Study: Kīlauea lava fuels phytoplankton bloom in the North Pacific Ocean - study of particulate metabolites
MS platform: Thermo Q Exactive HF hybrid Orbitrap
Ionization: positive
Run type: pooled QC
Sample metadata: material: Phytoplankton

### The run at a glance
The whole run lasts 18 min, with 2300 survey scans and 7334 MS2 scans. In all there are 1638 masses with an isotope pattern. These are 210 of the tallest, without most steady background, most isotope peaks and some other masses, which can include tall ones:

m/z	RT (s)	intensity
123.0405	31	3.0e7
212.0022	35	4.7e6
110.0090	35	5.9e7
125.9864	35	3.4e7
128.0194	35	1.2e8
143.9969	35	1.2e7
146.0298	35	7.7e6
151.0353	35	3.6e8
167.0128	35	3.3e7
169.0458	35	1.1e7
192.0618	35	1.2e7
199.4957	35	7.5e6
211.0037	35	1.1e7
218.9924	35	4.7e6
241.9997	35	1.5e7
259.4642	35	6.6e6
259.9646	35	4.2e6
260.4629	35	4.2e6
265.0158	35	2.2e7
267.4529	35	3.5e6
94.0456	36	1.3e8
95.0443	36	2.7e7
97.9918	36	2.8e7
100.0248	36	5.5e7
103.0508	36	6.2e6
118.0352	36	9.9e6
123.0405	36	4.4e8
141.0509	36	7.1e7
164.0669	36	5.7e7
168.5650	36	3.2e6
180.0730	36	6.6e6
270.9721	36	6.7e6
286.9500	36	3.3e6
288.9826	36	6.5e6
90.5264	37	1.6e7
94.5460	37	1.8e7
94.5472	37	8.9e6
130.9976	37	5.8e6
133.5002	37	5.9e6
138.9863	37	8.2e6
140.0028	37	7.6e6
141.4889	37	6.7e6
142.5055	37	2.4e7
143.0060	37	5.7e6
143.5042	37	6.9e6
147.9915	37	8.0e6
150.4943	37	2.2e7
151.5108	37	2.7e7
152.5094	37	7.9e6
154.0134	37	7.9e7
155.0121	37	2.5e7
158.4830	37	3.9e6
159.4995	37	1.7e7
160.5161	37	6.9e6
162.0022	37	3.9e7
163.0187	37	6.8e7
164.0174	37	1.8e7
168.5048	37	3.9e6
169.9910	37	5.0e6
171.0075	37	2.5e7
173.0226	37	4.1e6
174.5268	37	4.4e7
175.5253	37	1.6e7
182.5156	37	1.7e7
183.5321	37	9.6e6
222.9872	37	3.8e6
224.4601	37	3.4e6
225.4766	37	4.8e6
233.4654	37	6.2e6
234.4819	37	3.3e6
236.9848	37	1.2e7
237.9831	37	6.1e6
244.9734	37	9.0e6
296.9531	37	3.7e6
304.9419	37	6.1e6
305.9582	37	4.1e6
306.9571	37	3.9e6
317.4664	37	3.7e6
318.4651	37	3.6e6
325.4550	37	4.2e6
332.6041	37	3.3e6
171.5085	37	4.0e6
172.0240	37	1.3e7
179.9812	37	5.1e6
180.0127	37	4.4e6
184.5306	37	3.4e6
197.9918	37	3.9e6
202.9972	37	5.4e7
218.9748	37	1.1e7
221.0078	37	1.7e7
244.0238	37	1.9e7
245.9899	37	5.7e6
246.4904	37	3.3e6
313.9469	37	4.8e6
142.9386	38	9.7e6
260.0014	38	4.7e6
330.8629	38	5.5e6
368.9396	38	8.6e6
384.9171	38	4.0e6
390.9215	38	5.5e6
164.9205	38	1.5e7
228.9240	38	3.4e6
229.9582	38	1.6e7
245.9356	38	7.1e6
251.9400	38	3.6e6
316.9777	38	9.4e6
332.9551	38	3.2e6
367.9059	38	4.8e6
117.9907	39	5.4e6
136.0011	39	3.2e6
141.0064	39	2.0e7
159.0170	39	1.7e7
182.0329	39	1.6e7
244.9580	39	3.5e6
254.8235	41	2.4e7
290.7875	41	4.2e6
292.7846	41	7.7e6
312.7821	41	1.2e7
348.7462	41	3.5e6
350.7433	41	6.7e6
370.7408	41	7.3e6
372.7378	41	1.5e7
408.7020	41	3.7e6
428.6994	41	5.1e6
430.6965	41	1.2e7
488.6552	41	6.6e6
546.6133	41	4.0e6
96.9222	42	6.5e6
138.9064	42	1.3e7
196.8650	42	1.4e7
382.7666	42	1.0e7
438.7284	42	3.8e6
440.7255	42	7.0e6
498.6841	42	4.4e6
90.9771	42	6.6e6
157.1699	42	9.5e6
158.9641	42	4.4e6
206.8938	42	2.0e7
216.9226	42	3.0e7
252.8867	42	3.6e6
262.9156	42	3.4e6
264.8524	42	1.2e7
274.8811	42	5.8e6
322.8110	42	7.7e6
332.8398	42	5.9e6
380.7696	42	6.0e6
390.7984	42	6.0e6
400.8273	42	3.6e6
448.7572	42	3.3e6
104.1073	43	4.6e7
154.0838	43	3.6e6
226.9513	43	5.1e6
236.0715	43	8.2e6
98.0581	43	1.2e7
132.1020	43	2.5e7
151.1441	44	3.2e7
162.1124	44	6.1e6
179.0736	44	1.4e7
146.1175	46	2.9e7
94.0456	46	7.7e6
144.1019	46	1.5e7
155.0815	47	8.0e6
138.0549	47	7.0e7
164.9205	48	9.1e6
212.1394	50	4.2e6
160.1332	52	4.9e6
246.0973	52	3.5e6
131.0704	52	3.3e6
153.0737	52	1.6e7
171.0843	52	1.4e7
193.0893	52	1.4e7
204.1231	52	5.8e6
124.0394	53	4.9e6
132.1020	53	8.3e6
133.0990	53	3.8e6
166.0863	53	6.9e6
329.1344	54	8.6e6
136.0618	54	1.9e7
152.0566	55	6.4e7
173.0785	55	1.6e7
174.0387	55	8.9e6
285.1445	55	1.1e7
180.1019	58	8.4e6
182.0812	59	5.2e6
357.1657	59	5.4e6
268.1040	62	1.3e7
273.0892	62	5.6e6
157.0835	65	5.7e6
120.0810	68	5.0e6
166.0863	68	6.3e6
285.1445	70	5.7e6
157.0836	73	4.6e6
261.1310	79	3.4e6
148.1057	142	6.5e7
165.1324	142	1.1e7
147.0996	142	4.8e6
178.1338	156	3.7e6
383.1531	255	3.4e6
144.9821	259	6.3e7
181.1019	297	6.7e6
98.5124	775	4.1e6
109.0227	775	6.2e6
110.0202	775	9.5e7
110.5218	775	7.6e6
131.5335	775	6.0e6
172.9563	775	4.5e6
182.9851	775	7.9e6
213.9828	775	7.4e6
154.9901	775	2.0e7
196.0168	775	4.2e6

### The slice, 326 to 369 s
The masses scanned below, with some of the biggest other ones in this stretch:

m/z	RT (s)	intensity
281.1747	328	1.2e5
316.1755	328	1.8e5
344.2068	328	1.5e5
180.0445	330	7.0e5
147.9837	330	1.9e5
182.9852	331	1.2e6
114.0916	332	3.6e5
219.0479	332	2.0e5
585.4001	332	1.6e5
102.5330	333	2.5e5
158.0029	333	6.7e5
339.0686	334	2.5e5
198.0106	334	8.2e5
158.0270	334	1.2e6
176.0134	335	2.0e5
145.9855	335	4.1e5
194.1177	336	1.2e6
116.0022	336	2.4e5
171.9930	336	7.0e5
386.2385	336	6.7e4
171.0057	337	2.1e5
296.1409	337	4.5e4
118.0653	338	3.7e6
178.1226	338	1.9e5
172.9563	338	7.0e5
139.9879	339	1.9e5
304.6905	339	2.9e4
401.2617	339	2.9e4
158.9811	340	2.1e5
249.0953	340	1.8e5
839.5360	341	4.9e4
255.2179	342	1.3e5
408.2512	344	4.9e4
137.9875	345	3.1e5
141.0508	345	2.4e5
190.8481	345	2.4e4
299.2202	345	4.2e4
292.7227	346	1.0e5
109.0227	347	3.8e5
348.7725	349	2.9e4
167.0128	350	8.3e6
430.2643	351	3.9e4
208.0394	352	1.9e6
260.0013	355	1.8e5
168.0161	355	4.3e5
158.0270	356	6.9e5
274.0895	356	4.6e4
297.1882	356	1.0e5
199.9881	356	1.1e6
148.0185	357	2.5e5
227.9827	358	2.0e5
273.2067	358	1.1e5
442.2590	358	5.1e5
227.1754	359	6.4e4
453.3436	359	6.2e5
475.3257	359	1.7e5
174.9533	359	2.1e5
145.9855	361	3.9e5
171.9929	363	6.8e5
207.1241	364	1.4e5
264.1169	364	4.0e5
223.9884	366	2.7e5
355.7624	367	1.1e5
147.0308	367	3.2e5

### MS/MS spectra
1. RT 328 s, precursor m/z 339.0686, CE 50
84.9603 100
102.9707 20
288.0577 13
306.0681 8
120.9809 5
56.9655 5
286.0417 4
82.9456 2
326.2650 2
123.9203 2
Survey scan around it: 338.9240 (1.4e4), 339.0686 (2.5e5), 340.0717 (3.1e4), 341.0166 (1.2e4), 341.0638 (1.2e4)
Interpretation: Likely inorganic or metal-containing ion.

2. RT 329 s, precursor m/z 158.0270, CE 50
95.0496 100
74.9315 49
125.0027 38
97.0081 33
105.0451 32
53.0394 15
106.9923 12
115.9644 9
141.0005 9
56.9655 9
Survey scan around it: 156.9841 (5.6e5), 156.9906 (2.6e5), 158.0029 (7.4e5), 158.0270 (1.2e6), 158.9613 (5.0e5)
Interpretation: The ion is C6H8NO2S+. Much of the strong signal is not assigned to this ion.

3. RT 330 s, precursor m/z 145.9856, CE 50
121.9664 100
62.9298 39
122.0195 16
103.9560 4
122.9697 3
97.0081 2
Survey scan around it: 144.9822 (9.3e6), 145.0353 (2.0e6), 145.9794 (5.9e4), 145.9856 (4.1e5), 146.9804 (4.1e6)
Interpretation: Likely inorganic or metal-containing ion.

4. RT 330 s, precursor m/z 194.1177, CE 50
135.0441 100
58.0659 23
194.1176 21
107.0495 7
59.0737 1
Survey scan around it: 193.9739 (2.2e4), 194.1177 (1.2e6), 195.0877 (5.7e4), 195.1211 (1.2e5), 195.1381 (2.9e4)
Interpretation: Tentatively (4-carboxyphenyl)methyl-trimethylazanium, C[N+](C)(C)Cc1ccc(C(=O)O)cc1 (C11H16NO2, [M]+).
Peak formulas, by exact mass: 194.1176 = C11H16NO2+ precursor | 135.0441 = C8H7O2+ (C3H9N lost) | 107.0495 = C7H7O+ (C4H9NO lost) | 58.0659 = C3H8N+ (C8H8O2 lost)
Structure candidates for C11H16NO2 [M]+, most likely first: (4-carboxyphenyl)methyl-trimethylazanium, C[N+](C)(C)Cc1ccc(C(=O)O)cc1 (0.58) | (3-carboxyphenyl)methyl-trimethylazanium, C[N+](C)(C)Cc1cccc(C(=O)O)c1 (0.06) | something else (0.36)

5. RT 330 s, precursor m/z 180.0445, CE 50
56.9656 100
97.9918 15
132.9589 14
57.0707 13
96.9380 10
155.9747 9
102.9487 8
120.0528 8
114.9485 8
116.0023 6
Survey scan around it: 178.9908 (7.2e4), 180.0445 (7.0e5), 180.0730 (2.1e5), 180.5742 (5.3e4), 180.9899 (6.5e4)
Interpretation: No confident match or formula.

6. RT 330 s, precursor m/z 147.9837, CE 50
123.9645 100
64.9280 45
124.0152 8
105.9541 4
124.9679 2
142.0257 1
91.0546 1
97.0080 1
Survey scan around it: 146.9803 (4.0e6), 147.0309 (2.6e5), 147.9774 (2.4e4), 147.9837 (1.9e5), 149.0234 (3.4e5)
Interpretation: Likely inorganic or metal-containing ion. The spectrum may be mixed.

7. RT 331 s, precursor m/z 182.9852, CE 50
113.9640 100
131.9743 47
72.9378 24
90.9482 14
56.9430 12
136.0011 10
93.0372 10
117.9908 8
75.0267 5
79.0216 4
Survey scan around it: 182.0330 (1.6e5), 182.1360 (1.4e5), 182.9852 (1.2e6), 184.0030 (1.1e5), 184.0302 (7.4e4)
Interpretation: Likely inorganic or metal-containing ion.

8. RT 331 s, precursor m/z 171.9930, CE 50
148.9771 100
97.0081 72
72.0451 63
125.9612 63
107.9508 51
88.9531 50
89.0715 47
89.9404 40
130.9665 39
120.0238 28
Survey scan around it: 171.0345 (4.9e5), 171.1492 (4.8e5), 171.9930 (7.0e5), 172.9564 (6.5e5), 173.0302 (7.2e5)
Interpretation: Probably not a sample metabolite as such: iron adduct ion, FeC4H8N2O2+. This scan alone may not settle the call.

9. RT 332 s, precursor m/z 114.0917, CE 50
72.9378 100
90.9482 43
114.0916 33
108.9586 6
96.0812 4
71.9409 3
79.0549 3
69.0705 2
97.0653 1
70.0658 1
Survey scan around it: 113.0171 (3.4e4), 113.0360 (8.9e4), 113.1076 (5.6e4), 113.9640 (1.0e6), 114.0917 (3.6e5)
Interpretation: Ion formula probably C6H12NO+. Much of the strong signal is not assigned to this ion. The spectrum may be mixed.

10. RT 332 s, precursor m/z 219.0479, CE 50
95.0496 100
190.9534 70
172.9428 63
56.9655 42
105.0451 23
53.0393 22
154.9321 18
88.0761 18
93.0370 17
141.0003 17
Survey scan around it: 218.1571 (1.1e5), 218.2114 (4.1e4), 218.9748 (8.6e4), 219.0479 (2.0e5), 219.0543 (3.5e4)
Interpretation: Diphenylsulfone, O=S(=O)(c1ccccc1)c1ccccc1; C12H10O2S, [M+H]+. No standard was run. Much of the strong signal is not assigned to this ion.

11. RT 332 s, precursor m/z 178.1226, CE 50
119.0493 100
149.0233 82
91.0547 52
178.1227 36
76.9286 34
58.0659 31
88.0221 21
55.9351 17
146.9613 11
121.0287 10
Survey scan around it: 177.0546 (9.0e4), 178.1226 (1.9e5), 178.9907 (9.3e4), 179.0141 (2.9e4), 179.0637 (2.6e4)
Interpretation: Ion formula probably C11H16NO+. The call may need more than this one scan.

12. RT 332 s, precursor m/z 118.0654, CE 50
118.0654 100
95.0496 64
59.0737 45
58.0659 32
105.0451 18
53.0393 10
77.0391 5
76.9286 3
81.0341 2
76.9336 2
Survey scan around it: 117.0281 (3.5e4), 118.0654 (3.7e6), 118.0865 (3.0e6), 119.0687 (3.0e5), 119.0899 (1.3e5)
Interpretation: The ion is C8H8N+.

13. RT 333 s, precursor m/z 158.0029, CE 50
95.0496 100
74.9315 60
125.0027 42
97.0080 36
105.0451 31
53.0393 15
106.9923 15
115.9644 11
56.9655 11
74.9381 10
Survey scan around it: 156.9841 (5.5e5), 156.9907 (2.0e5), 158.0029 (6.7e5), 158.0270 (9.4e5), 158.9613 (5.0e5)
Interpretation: Unassigned. The spectrum may be mixed.

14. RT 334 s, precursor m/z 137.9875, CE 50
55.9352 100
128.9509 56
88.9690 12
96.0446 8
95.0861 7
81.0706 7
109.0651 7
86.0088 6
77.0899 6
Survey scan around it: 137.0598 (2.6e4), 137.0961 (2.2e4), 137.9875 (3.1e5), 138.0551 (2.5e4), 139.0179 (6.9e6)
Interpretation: Likely inorganic or metal-containing ion.

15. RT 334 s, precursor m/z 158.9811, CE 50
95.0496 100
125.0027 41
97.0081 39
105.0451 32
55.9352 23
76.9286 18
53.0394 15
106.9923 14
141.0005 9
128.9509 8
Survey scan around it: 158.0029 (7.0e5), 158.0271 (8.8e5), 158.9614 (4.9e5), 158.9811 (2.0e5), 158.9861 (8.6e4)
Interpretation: Unassigned. The spectrum may be mixed.

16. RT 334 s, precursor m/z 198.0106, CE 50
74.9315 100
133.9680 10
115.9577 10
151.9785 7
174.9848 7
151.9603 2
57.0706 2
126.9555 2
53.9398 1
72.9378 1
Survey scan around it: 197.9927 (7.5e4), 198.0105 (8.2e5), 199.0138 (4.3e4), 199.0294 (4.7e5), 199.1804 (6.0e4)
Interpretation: Likely inorganic or metal-containing ion.

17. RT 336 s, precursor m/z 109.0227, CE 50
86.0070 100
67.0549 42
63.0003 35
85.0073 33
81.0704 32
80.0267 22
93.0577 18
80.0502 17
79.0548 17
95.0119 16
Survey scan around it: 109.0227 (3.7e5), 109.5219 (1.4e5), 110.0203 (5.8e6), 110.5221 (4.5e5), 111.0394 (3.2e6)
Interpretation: No annotation.

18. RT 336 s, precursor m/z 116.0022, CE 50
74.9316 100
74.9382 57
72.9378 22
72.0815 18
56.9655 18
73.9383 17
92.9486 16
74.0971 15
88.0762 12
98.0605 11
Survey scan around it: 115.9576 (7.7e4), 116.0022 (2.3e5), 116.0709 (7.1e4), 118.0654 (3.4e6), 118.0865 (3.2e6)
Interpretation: Likely inorganic or metal-containing ion. The spectrum may be mixed.

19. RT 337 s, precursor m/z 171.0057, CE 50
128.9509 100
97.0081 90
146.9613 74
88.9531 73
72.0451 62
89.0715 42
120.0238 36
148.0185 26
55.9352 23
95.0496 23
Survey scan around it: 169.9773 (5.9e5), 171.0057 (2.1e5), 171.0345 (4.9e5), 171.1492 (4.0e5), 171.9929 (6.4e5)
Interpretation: Ion formula probably C8H4NaO3+. This ion alone may not settle the call. Much of the strong signal is not assigned to this ion. The spectrum may be mixed.

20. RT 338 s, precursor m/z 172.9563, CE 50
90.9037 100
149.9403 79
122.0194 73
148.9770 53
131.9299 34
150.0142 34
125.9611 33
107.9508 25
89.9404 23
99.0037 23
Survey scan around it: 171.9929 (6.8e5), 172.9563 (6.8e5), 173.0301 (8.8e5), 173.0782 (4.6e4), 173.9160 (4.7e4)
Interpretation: Likely inorganic or metal-containing ion. The spectrum may be mixed.

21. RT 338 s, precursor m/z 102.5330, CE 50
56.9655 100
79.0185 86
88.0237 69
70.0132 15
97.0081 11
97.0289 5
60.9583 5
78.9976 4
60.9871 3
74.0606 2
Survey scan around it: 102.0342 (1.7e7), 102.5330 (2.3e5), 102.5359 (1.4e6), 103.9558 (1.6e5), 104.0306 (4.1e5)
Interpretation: Not annotated. The spectrum may be mixed.

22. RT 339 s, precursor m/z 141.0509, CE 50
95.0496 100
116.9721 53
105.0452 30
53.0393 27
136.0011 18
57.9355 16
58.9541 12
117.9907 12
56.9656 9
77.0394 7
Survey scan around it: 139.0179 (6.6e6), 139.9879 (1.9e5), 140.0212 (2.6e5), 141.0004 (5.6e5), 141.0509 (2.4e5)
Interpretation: No confident match or formula. The spectrum may be mixed.

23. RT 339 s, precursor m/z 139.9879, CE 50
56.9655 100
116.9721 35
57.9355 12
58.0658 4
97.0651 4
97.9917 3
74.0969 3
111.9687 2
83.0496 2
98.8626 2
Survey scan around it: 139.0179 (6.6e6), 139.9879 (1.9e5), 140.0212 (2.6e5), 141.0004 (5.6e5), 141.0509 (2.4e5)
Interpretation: Likely inorganic or metal-containing ion. The spectrum may be mixed.

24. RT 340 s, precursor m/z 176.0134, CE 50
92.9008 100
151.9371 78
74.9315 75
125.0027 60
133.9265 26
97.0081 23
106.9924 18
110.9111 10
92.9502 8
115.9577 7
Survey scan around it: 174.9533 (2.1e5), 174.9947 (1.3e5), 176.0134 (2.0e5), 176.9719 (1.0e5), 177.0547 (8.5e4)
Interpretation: Likely inorganic or metal-containing ion.

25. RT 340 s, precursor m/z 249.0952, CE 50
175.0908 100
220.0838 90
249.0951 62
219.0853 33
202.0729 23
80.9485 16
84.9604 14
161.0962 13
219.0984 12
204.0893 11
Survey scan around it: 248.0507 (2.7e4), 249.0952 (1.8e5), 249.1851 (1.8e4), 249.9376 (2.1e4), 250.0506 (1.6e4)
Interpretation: Neutral losses: CH2O to 219.0853.

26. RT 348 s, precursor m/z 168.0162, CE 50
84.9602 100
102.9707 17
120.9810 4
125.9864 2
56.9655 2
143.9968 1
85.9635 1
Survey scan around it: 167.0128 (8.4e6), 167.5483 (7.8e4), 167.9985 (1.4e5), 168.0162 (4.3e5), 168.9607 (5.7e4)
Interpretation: Likely inorganic or metal-containing ion.

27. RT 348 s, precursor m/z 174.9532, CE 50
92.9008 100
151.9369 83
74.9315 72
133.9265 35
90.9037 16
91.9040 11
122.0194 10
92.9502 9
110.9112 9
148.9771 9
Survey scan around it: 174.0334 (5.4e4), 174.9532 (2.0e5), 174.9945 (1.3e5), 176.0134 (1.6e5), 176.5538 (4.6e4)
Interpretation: Likely inorganic or metal-containing ion.

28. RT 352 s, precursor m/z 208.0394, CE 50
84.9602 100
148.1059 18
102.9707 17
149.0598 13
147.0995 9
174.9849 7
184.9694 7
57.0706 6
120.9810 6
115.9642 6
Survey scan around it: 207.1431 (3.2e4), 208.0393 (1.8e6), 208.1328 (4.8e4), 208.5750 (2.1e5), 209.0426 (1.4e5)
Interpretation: Likely inorganic or metal-containing ion.

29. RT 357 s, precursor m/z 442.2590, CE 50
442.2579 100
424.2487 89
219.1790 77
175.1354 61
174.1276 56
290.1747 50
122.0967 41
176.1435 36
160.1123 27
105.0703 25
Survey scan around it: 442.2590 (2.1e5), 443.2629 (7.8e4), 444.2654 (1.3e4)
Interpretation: The ion is C26H36NO5+.
Peak formulas, by exact mass: 442.2579 = C26H36NO5+ precursor | 424.2487 = C26H34NO4+ (H2O lost) | 176.1435 = C12H18N+ | 175.1354 = C12H17N+• | 174.1276 = C12H16N+ | 160.1123 = C11H14N+ | 122.0967 = C8H12N+ | 105.0703 = C8H9+

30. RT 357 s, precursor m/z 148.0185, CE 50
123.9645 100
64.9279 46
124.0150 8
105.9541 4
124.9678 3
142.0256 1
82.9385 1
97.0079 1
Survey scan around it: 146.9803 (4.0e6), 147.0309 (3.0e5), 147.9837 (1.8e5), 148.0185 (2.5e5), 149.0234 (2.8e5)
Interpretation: Likely inorganic or metal-containing ion. The spectrum may be mixed.

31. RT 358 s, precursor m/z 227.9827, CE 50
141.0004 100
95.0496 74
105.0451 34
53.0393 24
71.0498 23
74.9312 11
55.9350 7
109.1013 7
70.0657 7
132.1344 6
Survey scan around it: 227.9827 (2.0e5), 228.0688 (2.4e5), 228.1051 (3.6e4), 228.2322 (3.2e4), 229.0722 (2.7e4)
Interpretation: Unknown. The spectrum may be mixed.

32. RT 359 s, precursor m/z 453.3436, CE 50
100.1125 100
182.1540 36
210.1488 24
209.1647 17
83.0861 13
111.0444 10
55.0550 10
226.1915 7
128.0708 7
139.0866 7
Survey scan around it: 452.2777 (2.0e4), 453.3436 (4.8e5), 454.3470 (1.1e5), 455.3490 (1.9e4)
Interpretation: Tentatively O=C1CCCCC(=O)NCCCCCCNC(=O)CCCCC(=O)NCCCCCCN1 (C24H44N4O4, [M+H]+).
Peak formulas, by exact mass: 226.1915 = C12H24N3O+ | 210.1488 = C12H20NO2+ | 209.1647 = C12H21N2O+ | 182.1540 = C11H20NO+ | 139.0866 = C7H11N2O+ | 128.0708 = C6H10NO2+ | 111.0444 = C6H7O2+ | 100.1125 = C6H14N+ | 83.0861 = C6H11+ | 55.0550 = C4H7+
Structure candidates for C24H44N4O4 [M+H]+, most likely first: O=C1CCCCC(=O)NCCCCCCNC(=O)CCCCC(=O)NCCCCCCN1 (0.63) | O=C1CCCCCNC(=O)CCCCCNC(=O)CCCCCNC(=O)CCCCCN1 (0.03) | something else (0.34)

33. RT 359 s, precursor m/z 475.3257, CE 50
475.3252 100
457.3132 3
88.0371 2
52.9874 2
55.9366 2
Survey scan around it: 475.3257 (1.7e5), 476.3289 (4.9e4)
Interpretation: Elutes with scan 32, and the two masses fit one molecule, C24H44N4O4, as [M+H]+ there and [M+Na]+ here. So this ion is probably C24H44N4NaO4+.

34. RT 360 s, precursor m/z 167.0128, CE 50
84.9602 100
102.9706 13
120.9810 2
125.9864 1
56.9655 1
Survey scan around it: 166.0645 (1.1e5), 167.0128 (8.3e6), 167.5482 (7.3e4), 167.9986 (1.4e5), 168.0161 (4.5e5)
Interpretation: Probably not a sample metabolite as such: calcium adduct ion, CaC5H7N2O2+.

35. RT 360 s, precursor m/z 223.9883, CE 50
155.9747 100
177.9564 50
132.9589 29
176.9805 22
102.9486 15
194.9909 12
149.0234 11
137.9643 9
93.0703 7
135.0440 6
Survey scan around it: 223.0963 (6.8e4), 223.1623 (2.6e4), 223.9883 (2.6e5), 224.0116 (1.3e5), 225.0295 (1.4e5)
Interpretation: Likely inorganic or metal-containing ion.

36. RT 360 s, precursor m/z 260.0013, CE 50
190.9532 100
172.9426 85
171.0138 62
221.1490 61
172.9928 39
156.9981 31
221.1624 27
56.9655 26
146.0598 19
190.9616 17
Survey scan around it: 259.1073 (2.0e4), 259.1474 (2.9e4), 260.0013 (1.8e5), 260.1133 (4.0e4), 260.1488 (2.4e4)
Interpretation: Likely inorganic or metal-containing ion. This scan alone may not settle the call.

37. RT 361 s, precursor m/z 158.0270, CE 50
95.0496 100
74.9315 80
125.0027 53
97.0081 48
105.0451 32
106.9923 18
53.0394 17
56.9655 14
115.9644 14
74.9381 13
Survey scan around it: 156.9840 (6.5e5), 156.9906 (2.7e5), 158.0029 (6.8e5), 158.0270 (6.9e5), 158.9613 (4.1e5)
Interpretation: The ion is C6H8NO2S+. Much of the strong signal is not assigned to this ion. The spectrum may be mixed.

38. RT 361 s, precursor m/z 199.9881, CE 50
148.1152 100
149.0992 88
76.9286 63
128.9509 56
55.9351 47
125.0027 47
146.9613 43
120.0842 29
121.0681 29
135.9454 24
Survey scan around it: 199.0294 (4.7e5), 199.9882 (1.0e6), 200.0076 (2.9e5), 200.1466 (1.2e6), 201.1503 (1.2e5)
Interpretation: Likely inorganic or metal-containing ion. This scan alone may not settle the call. The spectrum may be mixed.

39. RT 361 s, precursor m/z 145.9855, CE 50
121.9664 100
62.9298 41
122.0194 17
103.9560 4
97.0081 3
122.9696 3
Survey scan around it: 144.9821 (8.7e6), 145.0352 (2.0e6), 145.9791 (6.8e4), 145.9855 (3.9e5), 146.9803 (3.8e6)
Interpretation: Likely inorganic or metal-containing ion.

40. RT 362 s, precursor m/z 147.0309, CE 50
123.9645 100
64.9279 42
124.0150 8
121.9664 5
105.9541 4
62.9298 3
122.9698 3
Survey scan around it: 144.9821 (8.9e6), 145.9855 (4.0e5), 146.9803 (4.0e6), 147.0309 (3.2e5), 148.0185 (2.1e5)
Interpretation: Likely inorganic or metal-containing ion. The spectrum may be mixed.

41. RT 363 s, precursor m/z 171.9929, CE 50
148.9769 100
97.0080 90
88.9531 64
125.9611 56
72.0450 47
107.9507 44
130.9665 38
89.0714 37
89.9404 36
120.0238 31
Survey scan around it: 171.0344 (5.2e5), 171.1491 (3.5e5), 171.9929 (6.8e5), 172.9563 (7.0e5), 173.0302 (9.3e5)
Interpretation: Probably not a sample metabolite as such: iron adduct ion, FeC4H8N2O2+. This scan alone may not settle the call.

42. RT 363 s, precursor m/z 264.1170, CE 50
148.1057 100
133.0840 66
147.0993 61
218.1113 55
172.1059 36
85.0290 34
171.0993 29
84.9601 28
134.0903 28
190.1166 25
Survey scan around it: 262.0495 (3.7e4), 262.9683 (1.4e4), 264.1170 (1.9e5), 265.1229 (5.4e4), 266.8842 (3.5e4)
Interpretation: Neutral losses: CH2O2 to 218.1113, C2H2O3 to 190.1166.

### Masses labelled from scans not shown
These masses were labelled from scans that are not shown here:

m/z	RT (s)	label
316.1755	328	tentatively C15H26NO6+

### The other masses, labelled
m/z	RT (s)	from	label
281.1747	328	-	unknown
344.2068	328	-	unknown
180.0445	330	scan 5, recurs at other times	unknown (perhaps background, or a peak's tail)
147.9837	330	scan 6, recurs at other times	probably an inorganic or metal-containing ion (perhaps background, or a peak's tail)
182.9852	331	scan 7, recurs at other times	probably an inorganic or metal-containing ion (perhaps background, or a peak's tail)
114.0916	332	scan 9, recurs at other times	tentatively C6H12NO+ (the spectrum may be mixed) (perhaps background, or a peak's tail)
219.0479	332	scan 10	likely Diphenylsulfone, C12H10O2S [M+H]+ (the spectrum may be mixed), usually a lab contaminant
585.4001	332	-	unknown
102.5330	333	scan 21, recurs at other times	unknown (perhaps background, or a peak's tail)
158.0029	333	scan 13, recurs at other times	unknown (perhaps background, or a peak's tail)
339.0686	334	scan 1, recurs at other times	probably an inorganic or metal-containing ion (perhaps background, or a peak's tail)
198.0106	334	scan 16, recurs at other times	probably an inorganic or metal-containing ion (perhaps background, or a peak's tail)
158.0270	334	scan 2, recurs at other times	probably C6H8NO2S+ (the spectrum may be mixed) (perhaps background, or a peak's tail)
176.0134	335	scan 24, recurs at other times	probably an inorganic or metal-containing ion (perhaps background, or a peak's tail)
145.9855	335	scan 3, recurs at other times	probably an inorganic or metal-containing ion (perhaps background, or a peak's tail)
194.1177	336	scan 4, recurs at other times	tentatively (4-carboxyphenyl)methyl-trimethylazanium, C11H16NO2 [M]+, usually a lab contaminant (perhaps background, or a peak's tail)
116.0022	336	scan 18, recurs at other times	probably an inorganic or metal-containing ion (perhaps background, or a peak's tail)
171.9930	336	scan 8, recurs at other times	probably an iron adduct ion (perhaps background, or a peak's tail)
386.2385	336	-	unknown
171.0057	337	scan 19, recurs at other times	tentatively C8H4NaO3+ (the spectrum may be mixed) (perhaps background, or a peak's tail)
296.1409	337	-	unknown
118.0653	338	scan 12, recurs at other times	probably C8H8N+ (perhaps background, or a peak's tail)
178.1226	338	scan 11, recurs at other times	tentatively C11H16NO+ (perhaps background, or a peak's tail)
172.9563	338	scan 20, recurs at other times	probably an inorganic or metal-containing ion (perhaps background, or a peak's tail)
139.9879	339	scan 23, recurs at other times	probably an inorganic or metal-containing ion (perhaps background, or a peak's tail)
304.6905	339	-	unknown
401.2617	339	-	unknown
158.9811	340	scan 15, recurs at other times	unknown (perhaps background, or a peak's tail)
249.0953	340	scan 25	unknown
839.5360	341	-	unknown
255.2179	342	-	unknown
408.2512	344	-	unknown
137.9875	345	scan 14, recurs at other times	probably an inorganic or metal-containing ion (perhaps background, or a peak's tail)
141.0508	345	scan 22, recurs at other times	unknown (perhaps background, or a peak's tail)
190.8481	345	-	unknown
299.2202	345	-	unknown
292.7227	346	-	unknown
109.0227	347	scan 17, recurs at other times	unknown (perhaps background, or a peak's tail)
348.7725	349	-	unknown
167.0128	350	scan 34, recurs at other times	probably a calcium adduct ion (perhaps background, or a peak's tail)
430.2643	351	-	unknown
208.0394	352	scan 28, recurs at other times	probably an inorganic or metal-containing ion (perhaps background, or a peak's tail)
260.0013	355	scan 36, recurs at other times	probably an inorganic or metal-containing ion (perhaps background, or a peak's tail)
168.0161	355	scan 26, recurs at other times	probably an inorganic or metal-containing ion (perhaps background, or a peak's tail)
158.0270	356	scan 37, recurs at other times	probably C6H8NO2S+ (the spectrum may be mixed) (perhaps background, or a peak's tail)
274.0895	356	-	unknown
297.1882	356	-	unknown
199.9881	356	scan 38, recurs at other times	probably an inorganic or metal-containing ion (perhaps background, or a peak's tail)
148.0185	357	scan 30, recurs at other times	probably an inorganic or metal-containing ion (perhaps background, or a peak's tail)
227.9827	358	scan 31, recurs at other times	unknown (perhaps background, or a peak's tail)
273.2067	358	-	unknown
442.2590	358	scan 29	C26H36NO5+
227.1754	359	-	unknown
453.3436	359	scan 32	tentatively O=C1CCCCC(=O)NCCCCCCNC(=O)CCCCC(=O)NCCCCCCN1, C24H44N4O4 [M+H]+, usually a lab contaminant
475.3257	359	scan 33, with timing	probably [M+Na]+ of the molecule that gives 453.3436 (tentatively O=C1CCCCC(=O)NCCCCCCNC(=O)CCCCC(=O)NCCCCCCN1), usually a lab contaminant
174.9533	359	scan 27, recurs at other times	probably an inorganic or metal-containing ion (perhaps background, or a peak's tail)
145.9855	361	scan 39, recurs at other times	probably an inorganic or metal-containing ion (perhaps background, or a peak's tail)
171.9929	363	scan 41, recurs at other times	probably an iron adduct ion (perhaps background, or a peak's tail)
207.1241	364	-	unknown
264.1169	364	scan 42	unknown
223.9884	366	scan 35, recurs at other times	probably an inorganic or metal-containing ion (perhaps background, or a peak's tail)
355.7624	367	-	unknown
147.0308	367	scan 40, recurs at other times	probably an inorganic or metal-containing ion (perhaps background, or a peak's tail)

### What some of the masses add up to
- At 359 s, 2 masses probably come from one molecule, tentatively O=C1CCCCC(=O)NCCCCCCNC(=O)CCCCC(=O)NCCCCCCN1 (C24H44N4O4), usually a lab contaminant: 453.3436 [M+H]+ and 475.3257 [M+Na]+.